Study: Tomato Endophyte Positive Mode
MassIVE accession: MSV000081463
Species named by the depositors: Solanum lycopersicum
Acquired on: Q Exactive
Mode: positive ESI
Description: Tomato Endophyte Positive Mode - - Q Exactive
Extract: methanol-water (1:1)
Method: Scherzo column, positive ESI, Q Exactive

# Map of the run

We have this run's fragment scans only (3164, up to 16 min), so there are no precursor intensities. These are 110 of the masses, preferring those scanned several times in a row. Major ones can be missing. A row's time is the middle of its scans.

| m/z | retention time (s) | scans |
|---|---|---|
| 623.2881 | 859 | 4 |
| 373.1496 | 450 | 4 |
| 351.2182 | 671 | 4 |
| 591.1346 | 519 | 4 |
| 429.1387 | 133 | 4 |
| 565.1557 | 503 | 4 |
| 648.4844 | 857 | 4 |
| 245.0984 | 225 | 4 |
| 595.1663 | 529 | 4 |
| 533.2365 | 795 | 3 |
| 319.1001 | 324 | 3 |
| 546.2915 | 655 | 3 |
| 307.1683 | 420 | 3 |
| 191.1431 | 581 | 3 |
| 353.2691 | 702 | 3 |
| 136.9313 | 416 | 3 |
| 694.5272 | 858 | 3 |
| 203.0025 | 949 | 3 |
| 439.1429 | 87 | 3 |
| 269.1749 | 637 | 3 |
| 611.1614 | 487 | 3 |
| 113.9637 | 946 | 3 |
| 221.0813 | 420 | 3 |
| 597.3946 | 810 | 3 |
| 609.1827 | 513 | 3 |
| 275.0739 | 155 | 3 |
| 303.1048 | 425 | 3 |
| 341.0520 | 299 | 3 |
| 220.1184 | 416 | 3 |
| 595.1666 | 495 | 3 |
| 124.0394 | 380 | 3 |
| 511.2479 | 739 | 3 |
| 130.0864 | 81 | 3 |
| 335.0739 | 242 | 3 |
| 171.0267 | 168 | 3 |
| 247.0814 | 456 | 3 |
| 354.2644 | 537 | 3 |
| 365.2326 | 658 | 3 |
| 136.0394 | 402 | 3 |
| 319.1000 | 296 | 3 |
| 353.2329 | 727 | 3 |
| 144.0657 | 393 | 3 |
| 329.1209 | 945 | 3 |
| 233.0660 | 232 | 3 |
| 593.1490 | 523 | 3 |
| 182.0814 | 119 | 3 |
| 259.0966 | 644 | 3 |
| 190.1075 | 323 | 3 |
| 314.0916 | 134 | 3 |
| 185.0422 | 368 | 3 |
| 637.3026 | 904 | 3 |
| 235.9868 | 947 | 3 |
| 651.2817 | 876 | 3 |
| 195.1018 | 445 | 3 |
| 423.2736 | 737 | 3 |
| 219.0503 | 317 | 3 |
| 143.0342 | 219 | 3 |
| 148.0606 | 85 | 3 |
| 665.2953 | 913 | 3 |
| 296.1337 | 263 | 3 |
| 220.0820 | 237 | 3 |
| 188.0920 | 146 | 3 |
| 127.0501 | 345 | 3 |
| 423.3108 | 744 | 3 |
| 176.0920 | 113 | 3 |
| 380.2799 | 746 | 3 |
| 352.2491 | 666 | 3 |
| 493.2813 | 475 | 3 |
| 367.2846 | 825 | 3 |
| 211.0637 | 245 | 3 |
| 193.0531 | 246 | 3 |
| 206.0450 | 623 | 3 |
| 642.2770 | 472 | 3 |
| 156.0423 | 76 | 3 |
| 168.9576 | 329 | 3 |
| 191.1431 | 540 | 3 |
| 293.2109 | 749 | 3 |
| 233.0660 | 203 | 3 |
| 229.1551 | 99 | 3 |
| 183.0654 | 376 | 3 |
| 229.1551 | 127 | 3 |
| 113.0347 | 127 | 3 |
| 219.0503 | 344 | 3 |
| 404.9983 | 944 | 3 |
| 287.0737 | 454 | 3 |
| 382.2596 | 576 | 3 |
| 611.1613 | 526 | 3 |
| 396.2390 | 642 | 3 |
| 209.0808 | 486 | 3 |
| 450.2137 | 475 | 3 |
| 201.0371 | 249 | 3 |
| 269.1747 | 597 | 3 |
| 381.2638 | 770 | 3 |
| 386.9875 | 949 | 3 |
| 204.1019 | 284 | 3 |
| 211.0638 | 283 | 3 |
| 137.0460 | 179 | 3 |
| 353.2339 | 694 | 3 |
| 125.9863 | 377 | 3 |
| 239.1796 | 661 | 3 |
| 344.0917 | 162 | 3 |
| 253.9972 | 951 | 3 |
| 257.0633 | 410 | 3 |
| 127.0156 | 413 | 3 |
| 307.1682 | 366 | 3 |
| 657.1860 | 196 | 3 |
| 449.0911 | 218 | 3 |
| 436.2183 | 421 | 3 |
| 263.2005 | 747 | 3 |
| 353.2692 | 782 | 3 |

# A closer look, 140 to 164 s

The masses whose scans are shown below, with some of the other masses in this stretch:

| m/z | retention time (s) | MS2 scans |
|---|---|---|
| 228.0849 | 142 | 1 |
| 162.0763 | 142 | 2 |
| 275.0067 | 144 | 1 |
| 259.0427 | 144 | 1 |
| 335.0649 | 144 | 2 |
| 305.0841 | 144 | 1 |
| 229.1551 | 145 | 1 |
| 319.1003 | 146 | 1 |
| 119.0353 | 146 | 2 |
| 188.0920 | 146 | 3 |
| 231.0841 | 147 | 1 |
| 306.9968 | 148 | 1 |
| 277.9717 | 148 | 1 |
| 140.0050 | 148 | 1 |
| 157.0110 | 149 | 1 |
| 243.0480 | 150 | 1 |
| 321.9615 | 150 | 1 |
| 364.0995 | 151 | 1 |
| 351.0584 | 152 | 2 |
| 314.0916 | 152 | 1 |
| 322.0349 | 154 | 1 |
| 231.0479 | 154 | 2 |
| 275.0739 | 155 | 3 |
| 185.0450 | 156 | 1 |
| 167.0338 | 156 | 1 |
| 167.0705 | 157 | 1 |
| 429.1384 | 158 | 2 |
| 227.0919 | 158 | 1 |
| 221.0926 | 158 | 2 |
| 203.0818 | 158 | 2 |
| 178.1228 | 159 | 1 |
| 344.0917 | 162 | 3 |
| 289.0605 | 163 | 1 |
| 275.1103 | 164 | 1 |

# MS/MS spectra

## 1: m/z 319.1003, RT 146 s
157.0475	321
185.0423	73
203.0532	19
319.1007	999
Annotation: C11H20NaO9+; most likely C11H20O9 as [M+Na]+. No structure assigned. Estimated probability 0.87.
Assigned peaks:
  319.1007 = C11H20NaO9+ precursor
  203.0532 = C6H12NaO6+
  185.0423 = C6H10NaO5+
  157.0475 = C5H10NaO4+
Candidates for C11H20O9 [M+Na]+, with the chance of each:
  OCC1CC(O)C(OC2OC(CO)C(O)C(O)C2O)O1 0.19
  not listed 0.81

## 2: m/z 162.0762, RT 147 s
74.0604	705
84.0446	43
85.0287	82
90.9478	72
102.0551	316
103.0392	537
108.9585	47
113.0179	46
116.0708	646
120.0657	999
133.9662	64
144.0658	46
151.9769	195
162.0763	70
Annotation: C6H12NO4+; most likely C6H11NO4 as [M+H]+. No structure assigned. Estimated probability 0.98.
Assigned peaks:
  162.0763 = C6H12NO4+ precursor
  144.0658 = C6H10NO3+ (H2O lost)
  120.0657 = C4H10NO3+ (C2H2O lost)
  116.0708 = C5H10NO2+ (CH2O2 lost)
  103.0392 = C4H7O3+ (C2H5NO lost)
  102.0551 = C4H8NO2+ (C2H4O2 lost)
  85.0287 = C4H5O2+ (C2H7NO2 lost)
  84.0446 = C4H6NO+ (C2H6O3 lost)
  74.0604 = C3H8NO+ (C3H4O3 lost)

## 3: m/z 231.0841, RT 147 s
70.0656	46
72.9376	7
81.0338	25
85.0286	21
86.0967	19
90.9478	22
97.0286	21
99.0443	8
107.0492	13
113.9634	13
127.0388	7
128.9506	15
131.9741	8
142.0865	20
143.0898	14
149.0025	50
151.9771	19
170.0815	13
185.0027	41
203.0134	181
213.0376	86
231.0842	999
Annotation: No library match. Formula: undetermined. Fragments with one fitting formula: 107.0492 C7H7O+, 81.0338 C5H5O+, 70.0656 C4H8N+. Possible markers: 70.0656 (proline immonium).

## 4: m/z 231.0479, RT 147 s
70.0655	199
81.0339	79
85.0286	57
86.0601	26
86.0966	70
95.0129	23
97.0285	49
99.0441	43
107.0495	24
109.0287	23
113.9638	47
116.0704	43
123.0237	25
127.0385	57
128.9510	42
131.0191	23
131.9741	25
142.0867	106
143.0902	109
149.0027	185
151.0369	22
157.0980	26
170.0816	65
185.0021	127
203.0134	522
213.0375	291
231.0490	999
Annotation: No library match. Formula: undetermined. Precursor loses H2O to 213.0375. Fragments with one fitting formula: 99.0441 C5H7O2+, 85.0286 C4H5O2+, 81.0339 C5H5O+.

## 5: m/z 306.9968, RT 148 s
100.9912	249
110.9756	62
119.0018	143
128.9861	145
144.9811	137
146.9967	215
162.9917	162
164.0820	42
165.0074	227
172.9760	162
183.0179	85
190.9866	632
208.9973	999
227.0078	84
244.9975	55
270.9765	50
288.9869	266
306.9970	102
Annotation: Likely calcium adduct ion: CaC8H11O10+. Estimated probability 0.92.

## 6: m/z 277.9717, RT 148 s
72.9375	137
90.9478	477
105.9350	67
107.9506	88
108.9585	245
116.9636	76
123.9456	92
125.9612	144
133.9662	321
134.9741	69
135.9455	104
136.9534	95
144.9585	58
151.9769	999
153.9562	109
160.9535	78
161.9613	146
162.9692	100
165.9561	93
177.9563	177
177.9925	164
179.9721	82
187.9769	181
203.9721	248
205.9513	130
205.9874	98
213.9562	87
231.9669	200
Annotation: Likely inorganic or metal-containing ion. Estimated probability 0.80.

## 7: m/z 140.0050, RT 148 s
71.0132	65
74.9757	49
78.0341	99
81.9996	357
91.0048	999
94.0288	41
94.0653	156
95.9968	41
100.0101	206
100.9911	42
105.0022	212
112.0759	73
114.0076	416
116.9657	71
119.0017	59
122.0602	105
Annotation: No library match. Formula: undetermined. Fragments with one fitting formula: 78.0341 C5H4N+.

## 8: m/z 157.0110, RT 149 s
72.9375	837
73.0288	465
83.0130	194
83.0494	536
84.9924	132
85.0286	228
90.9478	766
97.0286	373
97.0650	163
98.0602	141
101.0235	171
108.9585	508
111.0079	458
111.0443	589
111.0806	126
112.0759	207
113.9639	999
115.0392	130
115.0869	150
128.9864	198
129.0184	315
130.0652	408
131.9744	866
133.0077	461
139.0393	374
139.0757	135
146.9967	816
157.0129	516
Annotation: Best ion formula, uncertain: C4H6NaO5+. A better scan would help confirm this. Much of the strong signal is not assigned to this ion.

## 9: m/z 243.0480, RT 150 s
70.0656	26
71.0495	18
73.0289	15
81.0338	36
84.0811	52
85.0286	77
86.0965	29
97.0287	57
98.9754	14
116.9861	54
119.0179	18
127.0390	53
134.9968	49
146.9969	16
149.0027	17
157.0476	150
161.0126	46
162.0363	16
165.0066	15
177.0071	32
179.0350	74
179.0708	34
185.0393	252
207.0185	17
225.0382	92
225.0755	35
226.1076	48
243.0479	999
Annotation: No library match. Formula: undetermined. Precursor loses H2O to 225.0382, C3H2O3 to 157.0476. Fragments with one fitting formula: 127.0390 C6H7O3+, 97.0287 C5H5O2+, 85.0286 C4H5O2+, 81.0338 C5H5O+, 73.0289 C3H5O2+, 71.0495 C4H7O+.

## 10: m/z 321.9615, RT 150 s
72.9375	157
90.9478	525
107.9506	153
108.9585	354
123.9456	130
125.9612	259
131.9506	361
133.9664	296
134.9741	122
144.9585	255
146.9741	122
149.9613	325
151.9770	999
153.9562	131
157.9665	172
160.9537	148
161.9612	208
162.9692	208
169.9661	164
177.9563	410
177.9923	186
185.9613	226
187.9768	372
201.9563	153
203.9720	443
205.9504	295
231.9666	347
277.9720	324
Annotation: Likely inorganic or metal-containing ion. Estimated probability 0.80.

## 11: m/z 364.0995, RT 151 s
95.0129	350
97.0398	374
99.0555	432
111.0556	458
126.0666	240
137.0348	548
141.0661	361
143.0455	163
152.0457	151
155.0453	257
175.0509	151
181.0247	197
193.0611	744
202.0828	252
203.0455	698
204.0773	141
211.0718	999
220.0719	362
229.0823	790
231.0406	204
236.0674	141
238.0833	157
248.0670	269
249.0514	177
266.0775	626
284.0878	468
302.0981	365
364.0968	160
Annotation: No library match. Candidate ion formulas, none certain: C12H18N3O10+ 0.41; C13H22N3O5S2+ 0.22. Fragments with one fitting formula: 155.0453 C6H7N2O3+, 152.0457 C6H6N3O2+, 143.0455 C5H7N2O3+, 141.0661 C6H9N2O2+, 126.0666 C5H8N3O+, 111.0556 C5H7N2O+, 99.0555 C4H7N2O+, 97.0398 C4H5N2O+, 95.0129 C5H3O2+.

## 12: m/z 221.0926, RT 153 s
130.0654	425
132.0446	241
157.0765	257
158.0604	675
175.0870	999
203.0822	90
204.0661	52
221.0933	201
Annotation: C11H13N2O3+; most likely C11H12N2O3 as [M+H]+. No structure assigned. Estimated probability 0.97. Class: Indoles and derivatives.
Assigned peaks:
  221.0933 = C11H13N2O3+ precursor
  204.0661 = C11H10NO3+ (NH3 lost)
  203.0822 = C11H11N2O2+ (H2O lost)
  175.0870 = C10H11N2O+ (CH2O2 lost)
  158.0604 = C10H8NO+ (CH5NO2 lost)
  157.0765 = C10H9N2+ (CH2O2 + H2O lost)
  132.0446 = C8H6NO+ (C3H7NO2 lost)
  130.0654 = C9H8N+ (C2H5NO3 lost)
Candidates for C11H12N2O3 [M+H]+, with the chance of each:
  Oxindolylalanine, NC(CC1C(=O)Nc2ccccc21)C(=O)O 0.38
  O=C(O)C1CC2c3ccccc3NOC2N1 0.04
  2-(3-amino-2-oxo-3,4-dihydro-1H-quinolin-4-yl)acetic acid, NC1C(=O)Nc2ccccc2C1CC(=O)O 0.04
  O=C(O)C1CC2(O)c3ccccc3NC2N1 0.03
  not listed 0.51

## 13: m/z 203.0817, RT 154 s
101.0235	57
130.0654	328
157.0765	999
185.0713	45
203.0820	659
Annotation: Appears at about the same time as scan 12, and together they fit one molecule, C11H12N2O3, as [M+H]+ there and [M+H-H2O]+ here. That would make the ion C11H11N2O2+.
Assigned peaks:
  203.0820 = C11H11N2O2+ precursor
  185.0713 = C11H9N2O+ (H2O lost)
  157.0765 = C10H9N2+ (CH2O2 lost)
  130.0654 = C9H8N+ (C2H3NO2 lost)
Candidates for C11H10N2O2 [M+H]+, with the chance of each:
  Imino-tryptophan, N=C(Cc1c[nH]c2ccccc12)C(=O)O 0.10
  not listed 0.90

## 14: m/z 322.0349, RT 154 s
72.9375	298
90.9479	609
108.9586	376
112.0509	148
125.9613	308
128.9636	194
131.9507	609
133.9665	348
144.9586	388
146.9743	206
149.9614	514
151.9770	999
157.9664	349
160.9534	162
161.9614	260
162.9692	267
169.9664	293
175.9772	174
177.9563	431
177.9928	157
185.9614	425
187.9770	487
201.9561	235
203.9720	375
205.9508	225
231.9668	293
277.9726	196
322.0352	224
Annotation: Likely inorganic or metal-containing ion. Estimated probability 0.80.

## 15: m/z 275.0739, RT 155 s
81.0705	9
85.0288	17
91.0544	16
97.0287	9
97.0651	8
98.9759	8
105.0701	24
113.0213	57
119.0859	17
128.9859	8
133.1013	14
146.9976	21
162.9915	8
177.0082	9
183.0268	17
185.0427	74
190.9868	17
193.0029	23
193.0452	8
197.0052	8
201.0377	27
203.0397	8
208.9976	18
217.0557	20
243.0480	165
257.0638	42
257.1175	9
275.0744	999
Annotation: Best ion formula, uncertain: C9H16NaO8+. Estimated probability 0.51.
Assigned peaks:
  275.0744 = C9H16NaO8+ precursor
  257.0638 = C9H14NaO7+ (H2O lost)
  243.0480 = C8H12NaO7+ (CH4O lost)
  201.0377 = C6H10NaO6+ (C3H6O2 lost)
  185.0427 = C6H10NaO5+ (C3H6O3 lost)
  183.0268 = C6H8NaO5+ (C3H8O3 lost)
  113.0213 = C3H6NaO3+
  105.0701 = C8H9+
  97.0651 = C6H9O+
  97.0287 = C5H5O2+
  91.0544 = C7H7+
  85.0288 = C4H5O2+
  81.0705 = C6H9+

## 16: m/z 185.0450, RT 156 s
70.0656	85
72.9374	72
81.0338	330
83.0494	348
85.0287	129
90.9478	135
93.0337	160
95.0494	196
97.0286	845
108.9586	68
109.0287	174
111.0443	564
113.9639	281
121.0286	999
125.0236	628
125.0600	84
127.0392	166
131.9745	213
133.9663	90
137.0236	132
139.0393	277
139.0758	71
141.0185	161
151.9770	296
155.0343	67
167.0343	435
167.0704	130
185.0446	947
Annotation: The ion is C8H9O5+. Estimated probability 0.99.
Assigned peaks:
  185.0446 = C8H9O5+ precursor
  167.0343 = C8H7O4+ (H2O lost)
  155.0343 = C7H7O4+ (CH2O lost)
  141.0185 = C6H5O4+ (C2H4O lost)
  139.0393 = C7H7O3+ (CH2O2 lost)
  137.0236 = C7H5O3+ (CH4O2 lost)
  127.0392 = C6H7O3+ (C2H2O2 lost)
  125.0236 = C6H5O3+ (C2H4O2 lost)
  121.0286 = C7H5O2+ (CH2O2 + H2O lost)
  111.0443 = C6H7O2+ (C2H2O3 lost)
  109.0287 = C6H5O2+ (C2H4O3 lost)
  97.0286 = C5H5O2+ (C3H4O3 lost)
  95.0494 = C6H7O+ (C2H2O4 lost)
  93.0337 = C6H5O+ (C2H4O4 lost)
  85.0287 = C4H5O2+
  83.0494 = C5H7O+
  81.0338 = C5H5O+

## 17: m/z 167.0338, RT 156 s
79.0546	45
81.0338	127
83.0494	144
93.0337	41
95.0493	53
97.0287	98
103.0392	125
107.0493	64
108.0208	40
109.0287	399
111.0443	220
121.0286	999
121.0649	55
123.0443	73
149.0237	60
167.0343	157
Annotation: The ion is C8H7O4+. Estimated probability 0.99.
Assigned peaks:
  167.0343 = C8H7O4+ precursor
  149.0237 = C8H5O3+ (H2O lost)
  123.0443 = C7H7O2+ (CO2 lost)
  121.0286 = C7H5O2+ (CH2O2 lost)
  111.0443 = C6H7O2+ (C2O2 lost)
  109.0287 = C6H5O2+ (C2H2O2 lost)
  97.0287 = C5H5O2+ (C3H2O2 lost)
  95.0493 = C6H7O+ (C2O3 lost)
  93.0337 = C6H5O+ (C2H2O3 lost)
  83.0494 = C5H7O+ (C3O3 lost)
  81.0338 = C5H5O+ (C3H2O3 lost)
  79.0546 = C6H7+ (C2O4 lost)

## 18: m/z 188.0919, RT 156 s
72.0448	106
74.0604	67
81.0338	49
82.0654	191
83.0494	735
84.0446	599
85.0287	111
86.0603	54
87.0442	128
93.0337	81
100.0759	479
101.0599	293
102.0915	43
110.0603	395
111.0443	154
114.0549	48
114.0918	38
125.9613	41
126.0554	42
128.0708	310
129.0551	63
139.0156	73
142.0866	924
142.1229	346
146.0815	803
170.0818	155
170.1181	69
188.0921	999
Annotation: The ion is C8H14NO4+. Estimated probability 0.99.
Assigned peaks:
  188.0921 = C8H14NO4+ precursor
  170.0818 = C8H12NO3+ (H2O lost)
  146.0815 = C6H12NO3+ (C2H2O lost)
  142.0866 = C7H12NO2+ (CH2O2 lost)
  129.0551 = C6H9O3+ (C2H5NO lost)
  128.0708 = C6H10NO2+ (C2H4O2 lost)
  126.0554 = C6H8NO2+ (C2H6O2 lost)
  114.0918 = C6H12NO+ (C2H2O3 lost)
  114.0549 = C5H8NO2+ (C3H6O2 lost)
  111.0443 = C6H7O2+ (C2H7NO2 lost)
  110.0603 = C6H8NO+ (C2H6O3 lost)
  102.0915 = C5H12NO+ (C3H2O3 lost)
  101.0599 = C5H9O2+ (C3H5NO2 lost)
  100.0759 = C5H10NO+ (C3H4O3 lost)
  93.0337 = C6H5O+
  87.0442 = C4H7O2+
  86.0603 = C4H8NO+
  85.0287 = C4H5O2+
  84.0446 = C4H6NO+
  83.0494 = C5H7O+
  82.0654 = C5H8N+
  81.0338 = C5H5O+
  74.0604 = C3H8NO+
  72.0448 = C3H6NO+

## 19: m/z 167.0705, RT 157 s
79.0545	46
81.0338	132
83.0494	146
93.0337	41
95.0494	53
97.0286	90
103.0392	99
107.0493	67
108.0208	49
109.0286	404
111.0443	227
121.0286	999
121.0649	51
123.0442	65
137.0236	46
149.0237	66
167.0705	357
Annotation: The ion is C9H11O3+. Estimated probability 1.00.
Assigned peaks:
  167.0705 = C9H11O3+ precursor
  137.0236 = C7H5O3+ (C2H6 lost)
  123.0442 = C7H7O2+ (C2H4O lost)
  121.0649 = C8H9O+ (CH2O2 lost)
  121.0286 = C7H5O2+ (C2H6O lost)
  111.0443 = C6H7O2+ (C3H4O lost)
  109.0286 = C6H5O2+ (C3H6O lost)
  107.0493 = C7H7O+ (C2H4O2 lost)
  103.0392 = C4H7O3+ (C5H4 lost)
  97.0286 = C5H5O2+ (C4H6O lost)
  95.0494 = C6H7O+ (C3H4O2 lost)
  93.0337 = C6H5O+ (C3H6O2 lost)
  83.0494 = C5H7O+ (C4H4O2 lost)
  81.0338 = C5H5O+ (C4H6O2 lost)
  79.0545 = C6H7+ (C3H4O3 lost)

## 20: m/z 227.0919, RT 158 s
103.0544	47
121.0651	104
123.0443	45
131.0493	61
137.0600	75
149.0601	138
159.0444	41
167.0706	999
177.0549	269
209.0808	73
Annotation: The ion is C11H15O5+. Estimated probability 1.00.
Assigned peaks:
  209.0808 = C11H13O4+ (H2O lost)
  177.0549 = C10H9O3+
  167.0706 = C9H11O3+ (C2H4O2 lost)
  159.0444 = C10H7O2+
  149.0601 = C9H9O2+ (C2H6O3 lost)
  137.0600 = C8H9O2+ (C3H6O3 lost)
  131.0493 = C9H7O+
  123.0443 = C7H7O2+
  121.0651 = C8H9O+
  103.0544 = C8H7+

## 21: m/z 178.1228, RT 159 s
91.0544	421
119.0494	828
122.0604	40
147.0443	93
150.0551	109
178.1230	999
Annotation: The ion is C11H16NO+. Estimated probability 1.00.
Assigned peaks:
  178.1230 = C11H16NO+ precursor
  122.0604 = C7H8NO+ (C4H8 lost)
  119.0494 = C8H7O+ (C3H9N lost)
  91.0544 = C7H7+ (C4H9NO lost)

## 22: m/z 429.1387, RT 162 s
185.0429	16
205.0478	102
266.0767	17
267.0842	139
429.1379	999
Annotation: Tentatively COc1cc(C(O)C(O)CO)cc(OC)c1OC1OC(CO)C(O)C(O)C1O or a related isomer (C17H26O11, [M+Na]+). Estimated probability 0.69. Class: Organooxygen compounds.
Assigned peaks:
  429.1379 = C17H26NaO11+ precursor
  267.0842 = C11H16NaO6+
  266.0767 = C11H15NaO6+•
  205.0478 = C9H10NaO4+
  185.0429 = C6H10NaO5+

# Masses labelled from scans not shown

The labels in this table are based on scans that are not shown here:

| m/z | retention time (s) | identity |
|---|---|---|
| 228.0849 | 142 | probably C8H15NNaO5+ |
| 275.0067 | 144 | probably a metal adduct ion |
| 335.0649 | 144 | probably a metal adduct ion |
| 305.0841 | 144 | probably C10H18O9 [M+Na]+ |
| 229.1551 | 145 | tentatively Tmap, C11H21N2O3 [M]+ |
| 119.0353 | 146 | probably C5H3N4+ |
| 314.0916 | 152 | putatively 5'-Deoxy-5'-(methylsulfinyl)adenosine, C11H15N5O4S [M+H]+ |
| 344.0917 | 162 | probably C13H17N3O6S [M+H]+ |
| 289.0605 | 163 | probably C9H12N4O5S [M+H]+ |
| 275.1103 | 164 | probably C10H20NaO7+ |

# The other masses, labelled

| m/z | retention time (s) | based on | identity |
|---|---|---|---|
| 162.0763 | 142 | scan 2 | probably C6H11NO4 [M+H]+ |
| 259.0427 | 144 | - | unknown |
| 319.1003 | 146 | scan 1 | probably C11H20O9 [M+Na]+ |
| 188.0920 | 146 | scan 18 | C8H14NO4+ |
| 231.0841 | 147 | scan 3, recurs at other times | unknown (perhaps background, or a peak's tail) |
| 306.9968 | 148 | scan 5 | probably a calcium adduct ion |
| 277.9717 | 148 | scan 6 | probably an inorganic or metal-containing ion |
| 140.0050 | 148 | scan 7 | unknown |
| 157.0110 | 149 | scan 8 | tentatively C4H6NaO5+ (the spectrum may be mixed) |
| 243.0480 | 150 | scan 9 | unknown |
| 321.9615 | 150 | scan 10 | probably an inorganic or metal-containing ion |
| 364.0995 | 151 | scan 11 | unknown |
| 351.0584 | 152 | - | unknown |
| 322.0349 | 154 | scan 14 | probably an inorganic or metal-containing ion |
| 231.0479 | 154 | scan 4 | unknown |
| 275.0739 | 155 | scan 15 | tentatively C9H16NaO8+ |
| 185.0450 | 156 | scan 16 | C8H9O5+ |
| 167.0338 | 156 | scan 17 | C8H7O4+ |
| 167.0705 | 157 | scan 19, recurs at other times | C9H11O3+ (perhaps background, or a peak's tail) |
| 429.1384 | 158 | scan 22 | tentatively COc1cc(C(O)C(O)CO)cc(OC)c1OC1OC(CO)C(O)C(O)C1O or an isomer, C17H26O11 [M+Na]+ |
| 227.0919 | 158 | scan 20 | C11H15O5+ |
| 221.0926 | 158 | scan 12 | probably C11H12N2O3 [M+H]+ |
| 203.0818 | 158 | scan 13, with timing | probably [M+H-H2O]+ of the molecule that gives 221.0926 (C11H12N2O3) |
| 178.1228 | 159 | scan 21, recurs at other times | C11H16NO+ (perhaps background, or a peak's tail) |

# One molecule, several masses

- At 158 s, 2 masses probably come from one molecule, C11H12N2O3: 221.0926 [M+H]+ and 203.0818 [M+H-H2O]+.